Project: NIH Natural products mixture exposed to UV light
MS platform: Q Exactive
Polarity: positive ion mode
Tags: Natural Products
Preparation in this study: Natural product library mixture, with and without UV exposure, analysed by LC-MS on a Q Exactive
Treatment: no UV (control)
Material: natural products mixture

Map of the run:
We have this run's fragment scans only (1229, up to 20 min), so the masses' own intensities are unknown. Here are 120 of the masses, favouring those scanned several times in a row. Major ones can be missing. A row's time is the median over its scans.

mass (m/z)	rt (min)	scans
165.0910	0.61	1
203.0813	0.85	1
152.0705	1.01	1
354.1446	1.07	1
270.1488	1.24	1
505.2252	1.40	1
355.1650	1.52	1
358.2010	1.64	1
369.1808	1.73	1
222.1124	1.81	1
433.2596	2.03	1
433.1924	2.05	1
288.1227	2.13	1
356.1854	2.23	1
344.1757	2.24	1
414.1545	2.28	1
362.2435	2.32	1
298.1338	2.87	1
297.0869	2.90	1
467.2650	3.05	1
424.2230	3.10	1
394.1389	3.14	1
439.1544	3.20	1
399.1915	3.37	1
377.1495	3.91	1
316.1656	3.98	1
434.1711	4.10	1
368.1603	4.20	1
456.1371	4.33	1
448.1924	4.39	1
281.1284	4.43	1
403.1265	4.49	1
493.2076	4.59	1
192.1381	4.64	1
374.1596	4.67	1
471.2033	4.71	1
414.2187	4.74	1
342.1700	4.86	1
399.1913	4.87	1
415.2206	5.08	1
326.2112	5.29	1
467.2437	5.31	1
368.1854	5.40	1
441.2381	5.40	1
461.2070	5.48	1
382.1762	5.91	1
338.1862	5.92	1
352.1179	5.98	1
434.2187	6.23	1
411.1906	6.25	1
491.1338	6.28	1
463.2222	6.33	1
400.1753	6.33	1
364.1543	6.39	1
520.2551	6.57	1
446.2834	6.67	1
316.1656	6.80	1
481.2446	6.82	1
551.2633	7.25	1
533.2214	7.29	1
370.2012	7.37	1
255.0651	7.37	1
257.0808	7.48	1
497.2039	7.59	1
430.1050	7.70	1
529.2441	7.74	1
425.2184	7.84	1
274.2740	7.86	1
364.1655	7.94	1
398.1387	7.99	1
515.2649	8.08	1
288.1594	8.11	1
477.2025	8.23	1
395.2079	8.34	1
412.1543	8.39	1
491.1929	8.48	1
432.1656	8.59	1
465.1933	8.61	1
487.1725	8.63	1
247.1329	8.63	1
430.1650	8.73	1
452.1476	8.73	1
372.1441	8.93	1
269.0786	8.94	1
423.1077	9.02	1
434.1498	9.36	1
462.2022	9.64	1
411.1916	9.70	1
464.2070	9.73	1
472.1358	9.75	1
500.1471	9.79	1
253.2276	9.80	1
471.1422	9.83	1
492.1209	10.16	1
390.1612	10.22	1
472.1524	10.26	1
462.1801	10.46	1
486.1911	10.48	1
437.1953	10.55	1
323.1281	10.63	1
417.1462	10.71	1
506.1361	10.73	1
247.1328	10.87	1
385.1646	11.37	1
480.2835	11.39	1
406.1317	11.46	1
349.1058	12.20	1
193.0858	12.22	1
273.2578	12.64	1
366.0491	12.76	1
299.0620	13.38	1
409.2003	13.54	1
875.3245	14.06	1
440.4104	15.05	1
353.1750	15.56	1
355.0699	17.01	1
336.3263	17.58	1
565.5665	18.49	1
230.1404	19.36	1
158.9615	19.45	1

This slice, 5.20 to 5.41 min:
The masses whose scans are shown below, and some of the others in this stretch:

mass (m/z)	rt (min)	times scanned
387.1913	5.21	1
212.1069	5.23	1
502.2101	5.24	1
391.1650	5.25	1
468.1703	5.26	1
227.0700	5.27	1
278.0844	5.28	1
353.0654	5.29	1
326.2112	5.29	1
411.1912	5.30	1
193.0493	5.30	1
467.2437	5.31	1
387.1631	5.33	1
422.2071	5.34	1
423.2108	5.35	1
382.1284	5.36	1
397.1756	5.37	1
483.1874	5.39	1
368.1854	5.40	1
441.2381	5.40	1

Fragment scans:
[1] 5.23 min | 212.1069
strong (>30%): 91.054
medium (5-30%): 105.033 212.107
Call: Composition C14H14NO+; not identified further.
Annotated peaks: m/z 212.107 C14H14NO+ (precursor) | m/z 105.033 C7H5O+ | m/z 91.054 C7H7+

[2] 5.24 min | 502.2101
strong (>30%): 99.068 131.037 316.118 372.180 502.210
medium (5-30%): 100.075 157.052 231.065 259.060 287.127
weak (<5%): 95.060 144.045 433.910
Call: Fragments with one fitting formula: 100.075 C5H10NO+. Ranked ion formulas (unconfirmed): C26H33ClN3O5+ 0.11. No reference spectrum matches.

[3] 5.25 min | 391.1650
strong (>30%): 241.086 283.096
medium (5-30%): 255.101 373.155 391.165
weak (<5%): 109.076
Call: Ion C23H23N2O4+, likely [M+H]+ of C23H22N2O4; structure open.
Structure candidates for C23H22N2O4 [M+H]+, most likely first: 25% Cc1oc2cc3oc(=O)c(CCC(=O)NCc4ccccn4)c(C)c3cc2c1C | 11% Cc1coc2c(C)c3oc(=O)c(CCC(=O)NCc4ccccn4)c(C)c3cc12 | 64% not listed
Annotated peaks: m/z 391.165 C23H23N2O4+ (precursor) | m/z 373.155 C23H21N2O3+ loss of H2O | m/z 283.096 C17H15O4+ | m/z 255.101 C16H15O3+ | m/z 241.086 C15H13O3+

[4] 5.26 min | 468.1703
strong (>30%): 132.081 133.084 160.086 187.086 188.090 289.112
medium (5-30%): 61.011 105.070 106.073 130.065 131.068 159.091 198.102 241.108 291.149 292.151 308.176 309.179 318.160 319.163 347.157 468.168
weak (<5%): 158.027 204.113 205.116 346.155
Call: Fragments with one fitting formula: 160.086 C9H10N3+, 159.091 C10H11N2+, 132.081 C9H10N+, 130.065 C9H8N+, 105.070 C8H9+. Ranked ion formulas (unconfirmed): C23H26N5O4S+ 0.25. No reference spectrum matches.

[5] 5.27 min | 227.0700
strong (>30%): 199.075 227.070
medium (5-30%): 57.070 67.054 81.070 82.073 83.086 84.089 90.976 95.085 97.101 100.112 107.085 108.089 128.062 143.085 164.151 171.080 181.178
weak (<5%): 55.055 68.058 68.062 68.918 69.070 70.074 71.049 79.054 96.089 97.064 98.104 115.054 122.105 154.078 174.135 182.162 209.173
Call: Ion formula probably C14H11O3+.

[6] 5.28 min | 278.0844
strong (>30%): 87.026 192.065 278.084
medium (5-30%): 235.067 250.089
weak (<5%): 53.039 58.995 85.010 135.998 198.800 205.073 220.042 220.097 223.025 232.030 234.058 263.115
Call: Ion C14H16NO3S+, likely [M+H]+ of C14H15NO3S; structure open.
Structure candidates for C14H15NO3S [M+H]+, most likely first: 21% COc1ccc2c(c1OC)C(=O)N1C(C)=C(C)SC21 (in silico) | 79% not listed
Annotated peaks: m/z 278.084 C14H16NO3S+ (precursor) | m/z 250.089 C13H16NO2S+ loss of CO | m/z 234.058 C12H12NO2S+ loss of C2H4O | m/z 220.097 C12H14NO3+ loss of C2H2S | m/z 220.042 C11H10NO2S+ loss of C3H6O | m/z 192.065 C10H10NO3+ loss of C4H6S | m/z 87.026 C4H7S+ | m/z 53.039 C4H5+

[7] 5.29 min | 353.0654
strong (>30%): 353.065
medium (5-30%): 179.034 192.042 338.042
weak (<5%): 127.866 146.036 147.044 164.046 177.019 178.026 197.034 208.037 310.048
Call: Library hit: Daphnoretin; C19H12O7; [M+H]+; COc1cc2cc(Oc3ccc4ccc(=O)oc4c3)c(=O)oc2cc1O.
Annotated peaks: m/z 353.065 C19H13O7+ (precursor) | m/z 338.042 C18H10O7+• | m/z 310.048 C17H10O6+• | m/z 192.042 C10H8O4+• | m/z 179.034 C9H7O4+ | m/z 178.026 C9H6O4+• | m/z 177.019 C9H5O4+ | m/z 164.046 C9H8O3+•

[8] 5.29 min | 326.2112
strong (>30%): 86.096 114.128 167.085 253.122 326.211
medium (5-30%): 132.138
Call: [M+H]+ of C21H27NO2, probably 3-(diethylamino)propyl 2,2-diphenylacetate, CCN(CC)CCCOC(=O)C(c1ccccc1)c1ccccc1.
Structure candidates for C21H27NO2 [M+H]+, most likely first: 76% 3-(diethylamino)propyl 2,2-diphenylacetate, CCN(CC)CCCOC(=O)C(c1ccccc1)c1ccccc1 | 24% not listed
Annotated peaks: m/z 326.211 C21H28NO2+ (precursor) | m/z 253.122 C17H17O2+ loss of C4H11N | m/z 167.085 C13H11+ | m/z 132.138 C7H18NO+ | m/z 114.128 C7H16N+ | m/z 86.096 C5H12N+

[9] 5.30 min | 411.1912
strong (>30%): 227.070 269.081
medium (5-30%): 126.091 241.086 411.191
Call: [M+H]+ of C23H26N2O5; probably Cc1coc2cc3oc(=O)c(CCC(=O)NCCCN4CCCC4=O)c(C)c3cc12 or a near isomer. Likely class: Coumarins and derivatives.
Structure candidates for C23H26N2O5 [M+H]+, most likely first: 22% Cc1coc2cc3oc(=O)c(CCC(=O)NCCCN4CCCC4=O)c(C)c3cc12 | 10% Cc1coc2c(C)c3oc(=O)c(CC(=O)NCCCN4CCCC4=O)c(C)c3cc12 | 7% Cc1coc2c1c(C)cc1oc(=O)c(CC(=O)NCCCN3CCCC3=O)c(C)c12 | 61% not listed
Annotated peaks: m/z 411.191 C23H27N2O5+ (precursor) | m/z 269.081 C16H13O4+ | m/z 241.086 C15H13O3+ | m/z 227.070 C14H11O3+ | m/z 126.091 C7H12NO+

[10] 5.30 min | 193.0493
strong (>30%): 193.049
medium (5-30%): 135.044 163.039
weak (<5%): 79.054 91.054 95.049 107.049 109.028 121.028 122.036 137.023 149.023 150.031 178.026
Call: Composition C10H9O4+; not identified further.
Annotated peaks: m/z 193.049 C10H9O4+ (precursor) | m/z 178.026 C9H6O4+• | m/z 163.039 C9H7O3+ loss of CH2O | m/z 150.031 C8H6O3+• | m/z 149.023 C8H5O3+ loss of C2H4O | m/z 137.023 C7H5O3+ loss of C3H4O | m/z 135.044 C8H7O2+ loss of C2H2O2 | m/z 121.028 C7H5O2+ loss of C3H4O2 | m/z 109.028 C6H5O2+ loss of C4H4O2 | m/z 107.049 C7H7O+ loss of C3H2O3 | m/z 79.054 C6H7+

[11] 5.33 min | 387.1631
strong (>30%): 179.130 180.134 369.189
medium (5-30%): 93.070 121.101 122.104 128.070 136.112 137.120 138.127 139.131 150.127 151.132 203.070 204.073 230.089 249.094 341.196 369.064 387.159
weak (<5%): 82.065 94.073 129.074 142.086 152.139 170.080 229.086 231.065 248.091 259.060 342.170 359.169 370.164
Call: Fragments with one fitting formula: 150.127 C10H16N+, 136.112 C9H14N+, 128.070 C6H10NO2+, 121.101 C9H13+, 93.070 C7H9+. Formula: undetermined. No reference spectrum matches.

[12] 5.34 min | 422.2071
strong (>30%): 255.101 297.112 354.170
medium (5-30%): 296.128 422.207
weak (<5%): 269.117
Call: Tentatively Cc1oc2c(C)c3oc(=O)c(CCC(=O)NCCCn4ccnc4)c(C)c3cc2c1C or a related isomer (C24H27N3O4, [M+H]+). Likely class: Coumarins and derivatives.
Structure candidates for C24H27N3O4 [M+H]+, most likely first: 23% Cc1oc2c(C)c3oc(=O)c(CCC(=O)NCCCn4ccnc4)c(C)c3cc2c1C | 77% not listed
Annotated peaks: m/z 422.207 C24H28N3O4+ (precursor) | m/z 354.170 C21H24NO4+ loss of C3H4N2 | m/z 297.112 C18H17O4+ | m/z 296.128 C18H18NO3+ | m/z 255.101 C16H15O3+

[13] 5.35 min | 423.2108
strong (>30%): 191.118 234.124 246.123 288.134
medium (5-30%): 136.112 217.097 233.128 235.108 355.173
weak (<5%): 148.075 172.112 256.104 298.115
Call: Ion C24H28N3O4+, likely [M+H]+ of C24H27N3O4; structure open. What was isolated is the M+1 isotope of that ion.

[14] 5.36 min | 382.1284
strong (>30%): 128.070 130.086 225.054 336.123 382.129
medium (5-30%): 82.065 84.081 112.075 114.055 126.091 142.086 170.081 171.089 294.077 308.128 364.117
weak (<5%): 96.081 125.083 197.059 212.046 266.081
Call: Composition C21H20NO6+; not identified further.
Annotated peaks: m/z 382.129 C21H20NO6+ (precursor) | m/z 364.117 C21H18NO5+ loss of H2O | m/z 336.123 C20H18NO4+ loss of CH2O2 | m/z 308.128 C19H18NO3+ loss of C2H2O3 | m/z 294.077 C17H12NO4+ loss of C4H8O2 | m/z 266.081 C16H12NO3+ | m/z 225.054 C14H9O3+ | m/z 170.081 C8H12NO3+ | m/z 142.086 C7H12NO2+ | m/z 130.086 C6H12NO2+ | m/z 128.070 C6H10NO2+ | m/z 126.091 C7H12NO+ | m/z 114.055 C5H8NO2+ | m/z 112.075 C6H10NO+ | m/z 84.081 C5H10N+ | m/z 82.065 C5H8N+

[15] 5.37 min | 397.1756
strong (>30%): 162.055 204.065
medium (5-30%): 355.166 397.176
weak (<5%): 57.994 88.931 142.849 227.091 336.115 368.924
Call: Ion C22H25N2O5+, likely [M+H]+ of C22H24N2O5; structure open.
Annotated peaks: m/z 397.176 C22H25N2O5+ (precursor) | m/z 227.091 C11H15O5+ | m/z 204.065 C11H10NO3+ | m/z 162.055 C9H8NO2+

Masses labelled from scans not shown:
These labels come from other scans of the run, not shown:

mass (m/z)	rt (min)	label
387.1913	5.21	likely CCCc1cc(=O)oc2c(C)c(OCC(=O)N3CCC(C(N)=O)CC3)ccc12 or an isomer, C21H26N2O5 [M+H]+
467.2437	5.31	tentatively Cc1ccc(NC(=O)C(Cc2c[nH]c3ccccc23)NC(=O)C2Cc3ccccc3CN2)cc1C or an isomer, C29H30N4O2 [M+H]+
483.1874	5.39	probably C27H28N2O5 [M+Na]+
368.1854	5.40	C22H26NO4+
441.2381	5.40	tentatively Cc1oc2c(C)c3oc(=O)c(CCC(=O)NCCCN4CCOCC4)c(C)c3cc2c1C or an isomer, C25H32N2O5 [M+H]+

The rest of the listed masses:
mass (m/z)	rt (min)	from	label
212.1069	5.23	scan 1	C14H14NO+
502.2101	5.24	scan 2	unassigned
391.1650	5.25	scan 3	probably C23H22N2O4 [M+H]+
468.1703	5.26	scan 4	unassigned
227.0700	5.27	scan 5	tentatively C14H11O3+
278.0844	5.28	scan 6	probably C14H15NO3S [M+H]+
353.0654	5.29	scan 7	putatively Daphnoretin, C19H12O7 [M+H]+
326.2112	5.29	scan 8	likely 3-(diethylamino)propyl 2,2-diphenylacetate, C21H27NO2 [M+H]+
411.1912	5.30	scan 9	likely Cc1coc2cc3oc(=O)c(CCC(=O)NCCCN4CCCC4=O)c(C)c3cc12 or an isomer, C23H26N2O5 [M+H]+
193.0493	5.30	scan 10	C10H9O4+
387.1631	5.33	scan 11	unassigned
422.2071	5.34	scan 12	tentatively Cc1oc2c(C)c3oc(=O)c(CCC(=O)NCCCn4ccnc4)c(C)c3cc2c1C or an isomer, C24H27N3O4 [M+H]+
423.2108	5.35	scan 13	perhaps an isotope peak of C24H28N3O4+
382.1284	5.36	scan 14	C21H20NO6+
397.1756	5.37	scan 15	probably C22H24N2O5 [M+H]+